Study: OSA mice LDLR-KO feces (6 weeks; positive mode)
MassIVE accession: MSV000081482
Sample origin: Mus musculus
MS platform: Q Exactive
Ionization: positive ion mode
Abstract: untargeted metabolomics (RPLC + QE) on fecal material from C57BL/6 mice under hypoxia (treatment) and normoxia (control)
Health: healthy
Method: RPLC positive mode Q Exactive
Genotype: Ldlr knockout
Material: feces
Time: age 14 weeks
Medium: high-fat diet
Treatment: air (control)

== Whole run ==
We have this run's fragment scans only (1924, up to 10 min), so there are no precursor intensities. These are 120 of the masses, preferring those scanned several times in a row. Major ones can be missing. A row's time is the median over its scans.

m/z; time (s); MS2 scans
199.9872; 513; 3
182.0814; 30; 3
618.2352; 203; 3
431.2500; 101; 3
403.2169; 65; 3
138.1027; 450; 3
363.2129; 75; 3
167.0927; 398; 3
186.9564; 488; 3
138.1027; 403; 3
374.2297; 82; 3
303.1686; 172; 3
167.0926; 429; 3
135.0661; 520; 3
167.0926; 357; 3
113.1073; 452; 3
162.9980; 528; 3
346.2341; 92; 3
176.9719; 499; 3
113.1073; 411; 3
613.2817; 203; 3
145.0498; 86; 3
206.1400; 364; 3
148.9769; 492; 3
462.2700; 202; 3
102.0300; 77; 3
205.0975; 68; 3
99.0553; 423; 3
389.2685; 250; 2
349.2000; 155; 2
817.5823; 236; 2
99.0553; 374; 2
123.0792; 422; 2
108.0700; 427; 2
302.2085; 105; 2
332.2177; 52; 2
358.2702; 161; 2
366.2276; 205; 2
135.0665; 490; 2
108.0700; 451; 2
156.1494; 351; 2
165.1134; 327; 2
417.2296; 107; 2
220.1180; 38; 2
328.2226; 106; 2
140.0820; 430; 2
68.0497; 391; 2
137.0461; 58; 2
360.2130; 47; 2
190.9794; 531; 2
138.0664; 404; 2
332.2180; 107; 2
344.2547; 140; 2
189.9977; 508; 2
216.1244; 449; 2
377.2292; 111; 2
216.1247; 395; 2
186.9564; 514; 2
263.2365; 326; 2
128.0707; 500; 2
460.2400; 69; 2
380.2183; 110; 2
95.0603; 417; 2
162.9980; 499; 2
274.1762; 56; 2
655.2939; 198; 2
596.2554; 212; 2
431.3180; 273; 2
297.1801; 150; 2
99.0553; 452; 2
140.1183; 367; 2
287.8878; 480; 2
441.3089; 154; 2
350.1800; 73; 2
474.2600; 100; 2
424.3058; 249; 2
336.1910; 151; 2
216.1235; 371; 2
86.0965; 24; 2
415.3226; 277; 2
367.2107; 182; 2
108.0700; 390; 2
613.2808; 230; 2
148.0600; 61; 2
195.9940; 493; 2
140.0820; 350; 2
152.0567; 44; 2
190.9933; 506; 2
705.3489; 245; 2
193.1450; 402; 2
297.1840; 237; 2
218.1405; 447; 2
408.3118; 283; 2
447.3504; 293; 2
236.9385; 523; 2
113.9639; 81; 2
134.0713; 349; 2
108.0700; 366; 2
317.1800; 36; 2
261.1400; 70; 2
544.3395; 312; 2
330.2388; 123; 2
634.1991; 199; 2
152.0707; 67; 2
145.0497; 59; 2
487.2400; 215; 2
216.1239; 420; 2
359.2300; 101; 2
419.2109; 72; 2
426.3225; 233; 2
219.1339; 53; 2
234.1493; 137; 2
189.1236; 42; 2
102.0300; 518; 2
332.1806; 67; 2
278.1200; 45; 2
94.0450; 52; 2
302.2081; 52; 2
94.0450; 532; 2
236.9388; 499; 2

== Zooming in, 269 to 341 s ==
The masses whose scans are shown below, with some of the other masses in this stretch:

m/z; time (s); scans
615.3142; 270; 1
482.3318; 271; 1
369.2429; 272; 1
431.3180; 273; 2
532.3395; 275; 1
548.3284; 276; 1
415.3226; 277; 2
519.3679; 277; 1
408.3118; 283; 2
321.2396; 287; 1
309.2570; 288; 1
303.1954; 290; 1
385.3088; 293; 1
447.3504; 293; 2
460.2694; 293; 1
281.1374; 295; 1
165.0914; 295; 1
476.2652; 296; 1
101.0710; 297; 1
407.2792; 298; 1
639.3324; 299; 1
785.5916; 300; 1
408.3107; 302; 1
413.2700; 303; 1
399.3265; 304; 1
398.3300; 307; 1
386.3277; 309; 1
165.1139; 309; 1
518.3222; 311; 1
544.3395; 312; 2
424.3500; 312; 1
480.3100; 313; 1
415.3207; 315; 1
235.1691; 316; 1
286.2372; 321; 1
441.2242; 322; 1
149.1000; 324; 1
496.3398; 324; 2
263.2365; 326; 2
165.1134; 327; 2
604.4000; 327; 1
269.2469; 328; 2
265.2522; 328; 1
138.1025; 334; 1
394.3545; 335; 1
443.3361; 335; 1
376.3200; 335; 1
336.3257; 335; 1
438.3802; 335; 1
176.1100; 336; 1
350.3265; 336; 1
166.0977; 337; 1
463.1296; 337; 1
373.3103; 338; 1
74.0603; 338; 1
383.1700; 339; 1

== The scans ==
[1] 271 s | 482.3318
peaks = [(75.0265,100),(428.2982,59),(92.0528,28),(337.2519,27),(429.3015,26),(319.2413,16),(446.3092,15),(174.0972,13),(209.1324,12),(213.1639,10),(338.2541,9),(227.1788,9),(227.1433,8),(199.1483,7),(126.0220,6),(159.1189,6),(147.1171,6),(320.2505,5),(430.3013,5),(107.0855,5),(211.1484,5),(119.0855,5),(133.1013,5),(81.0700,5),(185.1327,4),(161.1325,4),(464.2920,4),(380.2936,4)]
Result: Ion C27H48NO4S+, likely [M+H]+ of C27H47NO4S; structure open.
Assigned peaks: 75.0265: C3H7S+; 81.0700: C6H9+; 92.0528: C3H10NS+; 107.0855: C8H11+; 119.0855: C9H11+; 126.0220: C2H8NO3S+; 133.1013: C10H13+; 147.1171: C11H15+; 161.1325: C12H17+; 185.1327: C14H17+; 199.1483: C15H19+; 209.1324: C16H17+; 211.1484: C16H19+; 213.1639: C16H21+; 227.1433: C16H19O+; 227.1788: C17H23+; 319.2413: C24H31+; 337.2519: C24H33O+; 380.2936: C26H38NO+; 428.2982: C27H42NOS+; 446.3092: C27H44NO2S+
Possible structures for C27H47NO4S [M+H]+ (probability): 0.45 CSCCNC(=O)CCC(C)C1CCC2C3C(O)CC4CC(O)CCC4(C)C3CC(O)C12C; 0.14 CSCCNC(=O)CCC(C)C1CCC2C3C(O)C(O)C4CC(O)CCC4(C)C3CCC12C; 0.03 CSCCNC(=O)CCC(C)C1C(O)CC2C3C(O)CC4CC(O)CCC4(C)C3CCC21C (in silico); 0.38 not listed

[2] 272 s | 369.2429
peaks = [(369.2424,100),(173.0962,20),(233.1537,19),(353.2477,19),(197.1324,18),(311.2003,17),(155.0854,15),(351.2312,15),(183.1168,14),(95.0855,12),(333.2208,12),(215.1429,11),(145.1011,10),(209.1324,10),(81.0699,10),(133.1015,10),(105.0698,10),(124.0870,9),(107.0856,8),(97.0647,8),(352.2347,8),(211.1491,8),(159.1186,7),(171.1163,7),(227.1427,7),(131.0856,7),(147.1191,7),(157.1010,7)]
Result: The ion is C24H33O3+.
Assigned peaks: 81.0699: C6H9+; 95.0855: C7H11+; 97.0647: C6H9O+; 105.0698: C8H9+; 107.0856: C8H11+; 131.0856: C10H11+; 133.1015: C10H13+; 145.1011: C11H13+; 155.0854: C12H11+; 157.1010: C12H13+; 171.1163: C13H15+; 173.0962: C12H13O+; 183.1168: C14H15+; 197.1324: C15H17+; 209.1324: C16H17+; 211.1491: C16H19+; 215.1429: C15H19O+; 227.1427: C16H19O+; 233.1537: C15H21O2+; 311.2003: C21H27O2+; 333.2208: C24H29O+; 351.2312: C24H31O2+; 369.2424: precursor

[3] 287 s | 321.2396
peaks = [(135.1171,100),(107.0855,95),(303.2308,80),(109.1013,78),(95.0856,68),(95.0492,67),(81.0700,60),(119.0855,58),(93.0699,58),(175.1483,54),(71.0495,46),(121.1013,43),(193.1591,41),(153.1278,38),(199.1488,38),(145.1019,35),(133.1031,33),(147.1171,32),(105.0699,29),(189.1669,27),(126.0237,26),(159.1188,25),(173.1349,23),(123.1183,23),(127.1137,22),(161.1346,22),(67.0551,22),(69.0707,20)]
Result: Ion C20H33O3+, likely [M+H]+ of C20H32O3; structure open.
Assigned peaks: 67.0551: C5H7+; 69.0707: C5H9+; 71.0495: C4H7O+; 81.0700: C6H9+; 93.0699: C7H9+; 95.0492: C6H7O+; 95.0856: C7H11+; 105.0699: C8H9+; 107.0855: C8H11+; 109.1013: C8H13+; 119.0855: C9H11+; 121.1013: C9H13+; 135.1171: C10H15+; 145.1019: C11H13+; 147.1171: C11H15+; 153.1278: C10H17O+; 175.1483: C13H19+; 193.1591: C13H21O+; 303.2308: C20H31O2+

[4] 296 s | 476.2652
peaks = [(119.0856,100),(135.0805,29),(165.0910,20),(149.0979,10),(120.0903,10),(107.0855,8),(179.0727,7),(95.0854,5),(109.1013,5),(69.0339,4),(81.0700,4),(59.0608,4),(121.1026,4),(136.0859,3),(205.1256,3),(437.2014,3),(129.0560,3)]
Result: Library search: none. Formula: undetermined. Fragments with one fitting formula: 119.0856 C9H11+, 107.0855 C8H11+.

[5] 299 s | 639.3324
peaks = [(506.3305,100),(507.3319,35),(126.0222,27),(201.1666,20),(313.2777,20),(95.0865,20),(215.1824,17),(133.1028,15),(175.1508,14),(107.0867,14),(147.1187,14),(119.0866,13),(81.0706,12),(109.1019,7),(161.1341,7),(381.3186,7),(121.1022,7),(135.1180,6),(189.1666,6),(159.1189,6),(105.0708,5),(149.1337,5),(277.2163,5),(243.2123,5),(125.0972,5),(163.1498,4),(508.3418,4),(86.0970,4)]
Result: Ion C29H55N2O9S2+, likely [M+NH4]+ of C29H51NO9S2; structure open.
Assigned peaks: 81.0706: C6H9+; 86.0970: C5H12N+; 95.0865: C7H11+; 105.0708: C8H9+; 109.1019: C8H13+; 119.0866: C9H11+; 121.1022: C9H13+; 126.0222: C2H8NO3S+; 175.1508: C10H23S+; 189.1666: C11H25S+; 201.1666: C12H25S+; 215.1824: C13H27S+; 243.2123: C18H27+; 277.2163: C18H29O2+; 313.2777: C22H35N+•; 381.3186: C24H45OS+

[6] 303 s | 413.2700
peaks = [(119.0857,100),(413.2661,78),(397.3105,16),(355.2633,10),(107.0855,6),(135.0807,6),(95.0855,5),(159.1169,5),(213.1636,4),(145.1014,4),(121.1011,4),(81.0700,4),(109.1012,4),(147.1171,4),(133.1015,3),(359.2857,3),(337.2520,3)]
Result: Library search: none. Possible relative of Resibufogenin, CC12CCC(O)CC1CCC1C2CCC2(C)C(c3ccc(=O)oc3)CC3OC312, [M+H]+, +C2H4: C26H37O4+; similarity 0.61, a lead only. Formula candidates: C26H37O4+, score 0.24. Fragments with one fitting formula: 119.0857 C9H11+, 107.0855 C8H11+.

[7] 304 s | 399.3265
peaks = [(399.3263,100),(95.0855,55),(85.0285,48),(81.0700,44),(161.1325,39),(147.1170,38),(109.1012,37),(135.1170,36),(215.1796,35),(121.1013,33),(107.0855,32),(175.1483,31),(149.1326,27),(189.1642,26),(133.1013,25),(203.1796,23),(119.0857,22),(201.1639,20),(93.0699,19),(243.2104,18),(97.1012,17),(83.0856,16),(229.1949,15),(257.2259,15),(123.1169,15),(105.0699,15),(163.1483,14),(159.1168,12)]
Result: Tentative composition C27H43O2+.
Assigned peaks: 81.0700: C6H9+; 83.0856: C6H11+; 85.0285: C4H5O2+; 93.0699: C7H9+; 95.0855: C7H11+; 97.1012: C7H13+; 105.0699: C8H9+; 107.0855: C8H11+; 109.1012: C8H13+; 119.0857: C9H11+; 121.1013: C9H13+; 123.1169: C9H15+; 133.1013: C10H13+; 135.1170: C10H15+; 147.1170: C11H15+; 149.1326: C11H17+; 159.1168: C12H15+; 161.1325: C12H17+; 163.1483: C12H19+; 175.1483: C13H19+; 189.1642: C14H21+; 201.1639: C15H21+; 203.1796: C15H23+; 215.1796: C16H23+; 229.1949: C17H25+; 243.2104: C18H27+; 257.2259: C19H29+; 399.3263: precursor

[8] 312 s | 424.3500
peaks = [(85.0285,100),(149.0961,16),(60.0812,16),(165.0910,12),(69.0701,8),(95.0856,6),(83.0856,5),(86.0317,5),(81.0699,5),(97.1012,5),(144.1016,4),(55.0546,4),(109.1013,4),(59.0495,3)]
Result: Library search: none. Formula: undetermined. Fragments with one fitting formula: 95.0856 C7H11+, 85.0285 C4H5O2+, 83.0856 C6H11+, 69.0701 C5H9+, 60.0812 C3H10N+.

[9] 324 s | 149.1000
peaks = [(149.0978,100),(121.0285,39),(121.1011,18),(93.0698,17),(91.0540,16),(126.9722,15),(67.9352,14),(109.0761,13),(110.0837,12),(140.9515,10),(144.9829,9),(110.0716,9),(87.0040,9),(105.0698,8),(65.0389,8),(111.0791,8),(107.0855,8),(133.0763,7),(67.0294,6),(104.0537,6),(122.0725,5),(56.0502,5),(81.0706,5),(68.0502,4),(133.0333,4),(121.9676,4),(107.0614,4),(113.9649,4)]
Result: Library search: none. Formula: undetermined.

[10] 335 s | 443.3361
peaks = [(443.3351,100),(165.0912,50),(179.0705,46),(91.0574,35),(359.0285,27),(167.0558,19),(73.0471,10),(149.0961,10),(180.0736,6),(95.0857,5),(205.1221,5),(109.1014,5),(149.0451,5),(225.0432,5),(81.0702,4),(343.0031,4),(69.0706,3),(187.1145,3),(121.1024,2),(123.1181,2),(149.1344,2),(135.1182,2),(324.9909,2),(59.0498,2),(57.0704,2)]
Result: Tentative composition C23H48NaO6+. This ion alone may not settle the call.

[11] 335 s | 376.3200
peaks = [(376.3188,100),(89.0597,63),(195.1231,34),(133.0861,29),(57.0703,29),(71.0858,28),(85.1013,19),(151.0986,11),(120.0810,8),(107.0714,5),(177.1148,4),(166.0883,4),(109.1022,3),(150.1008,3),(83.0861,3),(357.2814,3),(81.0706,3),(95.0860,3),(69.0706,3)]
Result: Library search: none. Formula: undetermined. Fragments with one fitting formula: 120.0810 C8H10N+, 109.1022 C8H13+, 89.0597 C4H9O2+, 85.1013 C6H13+, 71.0858 C5H11+, 57.0703 C4H9+.

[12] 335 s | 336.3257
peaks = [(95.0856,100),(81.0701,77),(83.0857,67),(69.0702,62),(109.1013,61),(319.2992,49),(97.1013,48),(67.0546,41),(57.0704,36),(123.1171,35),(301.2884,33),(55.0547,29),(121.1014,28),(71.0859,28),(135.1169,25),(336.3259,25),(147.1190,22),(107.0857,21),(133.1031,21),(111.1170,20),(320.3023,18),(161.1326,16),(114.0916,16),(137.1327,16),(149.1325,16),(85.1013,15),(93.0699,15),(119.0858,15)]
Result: A weak lead: FA 22:2 amide, C22H41NO, [M+H]+.
Assigned peaks: 55.0547: C4H7+; 57.0704: C4H9+; 67.0546: C5H7+; 69.0702: C5H9+; 71.0859: C5H11+; 81.0701: C6H9+; 83.0857: C6H11+; 85.1013: C6H13+; 93.0699: C7H9+; 95.0856: C7H11+; 97.1013: C7H13+; 107.0857: C8H11+; 109.1013: C8H13+; 111.1170: C8H15+; 114.0916: C6H12NO+; 119.0858: C9H11+; 121.1014: C9H13+; 123.1171: C9H15+; 135.1169: C10H15+; 137.1327: C10H17+; 149.1325: C11H17+; 161.1326: C12H17+; 301.2884: C22H37+; 319.2992: C22H39O+; 336.3259: precursor

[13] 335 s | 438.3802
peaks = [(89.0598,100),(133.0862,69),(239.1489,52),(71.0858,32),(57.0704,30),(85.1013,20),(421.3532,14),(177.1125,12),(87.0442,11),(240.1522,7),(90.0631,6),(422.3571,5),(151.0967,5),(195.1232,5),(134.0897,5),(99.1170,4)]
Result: Ion C23H52NO6+, likely [M+NH4]+ of C23H48O6; structure open. Class: Organooxygen compounds.
Assigned peaks: 57.0704: C4H9+; 71.0858: C5H11+; 85.1013: C6H13+; 87.0442: C4H7O2+; 151.0967: C6H15O4+; 195.1232: C8H19O5+; 239.1489: C10H23O6+; 421.3532: C23H49O6+

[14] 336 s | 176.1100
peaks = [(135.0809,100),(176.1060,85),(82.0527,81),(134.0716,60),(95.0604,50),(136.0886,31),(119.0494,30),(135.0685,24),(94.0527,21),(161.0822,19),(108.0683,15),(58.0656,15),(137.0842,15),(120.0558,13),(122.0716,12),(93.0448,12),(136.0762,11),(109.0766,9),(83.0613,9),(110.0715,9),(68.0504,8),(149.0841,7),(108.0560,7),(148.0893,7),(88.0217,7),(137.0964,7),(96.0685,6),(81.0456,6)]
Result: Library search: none. Formula: undetermined. Fragments with one fitting formula: 58.0656 C3H8N+.

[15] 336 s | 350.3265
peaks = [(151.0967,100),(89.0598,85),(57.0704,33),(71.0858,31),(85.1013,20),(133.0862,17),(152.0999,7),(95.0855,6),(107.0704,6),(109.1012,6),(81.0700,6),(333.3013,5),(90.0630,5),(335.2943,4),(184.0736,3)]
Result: Tentatively 2-[2-(2-tridecoxyethoxy)ethoxy]ethanol, CCCCCCCCCCCCCOCCOCCOCCO or a related isomer (C19H40O4, [M+NH4]+). Class: Organooxygen compounds.
Assigned peaks: 57.0704: C4H9+; 71.0858: C5H11+; 81.0700: C6H9+; 85.1013: C6H13+; 95.0855: C7H11+; 107.0704: C4H11O3+; 109.1012: C8H13+; 151.0967: C6H15O4+; 333.3013: C19H41O4+

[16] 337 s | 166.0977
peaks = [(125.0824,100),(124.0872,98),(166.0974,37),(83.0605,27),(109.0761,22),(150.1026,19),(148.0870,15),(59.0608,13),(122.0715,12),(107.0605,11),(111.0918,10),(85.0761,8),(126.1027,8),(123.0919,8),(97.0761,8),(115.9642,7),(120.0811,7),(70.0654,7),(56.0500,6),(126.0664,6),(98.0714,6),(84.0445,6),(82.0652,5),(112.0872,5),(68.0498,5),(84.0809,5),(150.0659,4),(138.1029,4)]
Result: Ion C8H12N3O+, likely [M+H]+ of C8H11N3O; structure open. A better scan would help confirm this.
Assigned peaks: 56.0500: C3H6N+; 59.0608: C2H7N2+; 68.0498: C4H6N+; 70.0654: C4H8N+; 82.0652: C5H8N+; 83.0605: C4H7N2+; 84.0445: C4H6NO+; 84.0809: C5H10N+; 85.0761: C4H9N2+; 97.0761: C5H9N2+; 98.0714: C4H8N3+; 107.0605: C6H7N2+; 109.0761: C6H9N2+; 111.0918: C6H11N2+; 112.0872: C5H10N3+; 122.0715: C6H8N3+; 123.0919: C7H11N2+; 124.0872: C6H10N3+; 126.0664: C5H8N3O+; 138.1029: C7H12N3+; 148.0870: C8H10N3+; 150.0659: C7H8N3O+; 166.0974: precursor
Possible structures for C8H11N3O [M+H]+ (probability): 0.07 N-(2,5-dimethylpyrimidin-4-yl)acetamide, CC(=O)Nc1nc(C)ncc1C (in silico); 0.03 CC(=O)Nc1cnc(C)nc1C (in silico); 0.03 CC(=O)Nc1nc(C)cnc1C (in silico); 0.87 not listed

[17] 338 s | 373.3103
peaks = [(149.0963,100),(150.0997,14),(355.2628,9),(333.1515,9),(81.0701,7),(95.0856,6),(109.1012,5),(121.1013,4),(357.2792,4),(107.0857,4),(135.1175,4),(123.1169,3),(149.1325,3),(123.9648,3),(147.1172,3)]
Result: Tentative composition C25H41O2+. This ion alone may not settle the call.
Assigned peaks: 81.0701: C6H9+; 95.0856: C7H11+; 109.1012: C8H13+; 121.1013: C9H13+; 149.0963: C10H13O+; 357.2792: C24H37O2+

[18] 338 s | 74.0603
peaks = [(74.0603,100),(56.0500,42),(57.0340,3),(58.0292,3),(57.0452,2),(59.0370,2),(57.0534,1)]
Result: Ion C3H8NO+, likely [M+H]+ of C3H7NO; structure open.
Assigned peaks: 56.0500: C3H6N+; 57.0340: C3H5O+; 58.0292: C2H4NO+; 74.0603: precursor
Possible structures for C3H7NO [M+H]+ (probability): 0.42 Aminoacetone, CC(=O)CN; 0.06 Acetone oxime, CC(C)=NO; 0.03 N-Methylacetamide, CNC(C)=O; 0.03 3-Aminopropanal, NCCC=O; 0.46 not listed

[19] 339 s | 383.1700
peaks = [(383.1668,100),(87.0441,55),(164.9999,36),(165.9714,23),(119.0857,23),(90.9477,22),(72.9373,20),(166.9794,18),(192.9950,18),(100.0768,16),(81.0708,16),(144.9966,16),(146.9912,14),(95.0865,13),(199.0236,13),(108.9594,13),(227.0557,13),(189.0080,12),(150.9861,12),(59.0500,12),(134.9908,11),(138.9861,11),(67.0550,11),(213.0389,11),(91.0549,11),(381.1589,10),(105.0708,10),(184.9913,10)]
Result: Likely iron adduct ion: FeC14H35N2O4S+.

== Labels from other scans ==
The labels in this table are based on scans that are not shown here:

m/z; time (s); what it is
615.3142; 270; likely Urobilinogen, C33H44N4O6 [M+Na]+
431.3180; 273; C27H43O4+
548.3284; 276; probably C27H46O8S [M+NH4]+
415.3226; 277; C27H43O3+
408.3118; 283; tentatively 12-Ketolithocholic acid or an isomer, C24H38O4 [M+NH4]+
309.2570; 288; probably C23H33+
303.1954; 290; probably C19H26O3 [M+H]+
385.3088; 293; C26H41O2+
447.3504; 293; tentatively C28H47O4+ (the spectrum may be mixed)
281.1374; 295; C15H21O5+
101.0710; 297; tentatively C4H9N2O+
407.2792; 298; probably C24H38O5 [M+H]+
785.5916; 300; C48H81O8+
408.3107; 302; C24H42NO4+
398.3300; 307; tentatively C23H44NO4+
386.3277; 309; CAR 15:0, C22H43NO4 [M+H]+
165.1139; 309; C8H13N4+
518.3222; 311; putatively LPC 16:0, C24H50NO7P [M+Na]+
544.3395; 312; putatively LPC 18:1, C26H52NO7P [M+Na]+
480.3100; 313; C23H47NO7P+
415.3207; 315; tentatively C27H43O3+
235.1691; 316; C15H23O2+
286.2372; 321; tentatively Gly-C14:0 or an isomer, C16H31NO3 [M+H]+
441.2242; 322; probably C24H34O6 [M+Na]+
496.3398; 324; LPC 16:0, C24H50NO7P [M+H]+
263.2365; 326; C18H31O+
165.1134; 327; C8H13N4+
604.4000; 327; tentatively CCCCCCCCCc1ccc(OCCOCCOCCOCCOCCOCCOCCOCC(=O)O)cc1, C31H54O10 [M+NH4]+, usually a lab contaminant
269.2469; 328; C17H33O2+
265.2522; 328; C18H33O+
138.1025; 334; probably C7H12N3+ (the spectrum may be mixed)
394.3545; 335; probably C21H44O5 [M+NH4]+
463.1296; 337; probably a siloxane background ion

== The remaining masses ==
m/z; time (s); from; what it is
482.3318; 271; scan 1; probably C27H47NO4S [M+H]+
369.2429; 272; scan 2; C24H33O3+
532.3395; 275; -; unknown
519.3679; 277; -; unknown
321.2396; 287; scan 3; probably C20H32O3 [M+H]+
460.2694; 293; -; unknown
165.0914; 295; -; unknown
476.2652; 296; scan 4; unknown
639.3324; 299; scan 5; probably C29H51NO9S2 [M+NH4]+
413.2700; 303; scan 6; unknown
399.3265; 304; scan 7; tentatively C27H43O2+
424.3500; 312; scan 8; unknown
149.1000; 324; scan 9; unknown
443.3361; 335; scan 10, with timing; probably [M+Na]+ of the molecule that gives 438.3802 (C23H48O6)
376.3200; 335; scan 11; unknown
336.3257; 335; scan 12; tentatively FA 22:2 amide, C22H41NO [M+H]+, usually a lab contaminant
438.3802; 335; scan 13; probably C23H48O6 [M+NH4]+
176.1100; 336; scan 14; unknown
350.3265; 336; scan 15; tentatively 2-[2-(2-tridecoxyethoxy)ethoxy]ethanol or an isomer, C19H40O4 [M+NH4]+, usually a lab contaminant
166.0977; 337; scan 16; probably C8H11N3O [M+H]+
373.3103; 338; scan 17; tentatively C25H41O2+
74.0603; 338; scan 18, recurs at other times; probably C3H7NO [M+H]+ (perhaps background, or a peak's tail)
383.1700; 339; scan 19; probably an iron adduct ion

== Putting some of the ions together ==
- At 335 s, 2 masses probably come from one molecule, C23H48O6: 438.3802 [M+NH4]+ and 443.3361 [M+Na]+.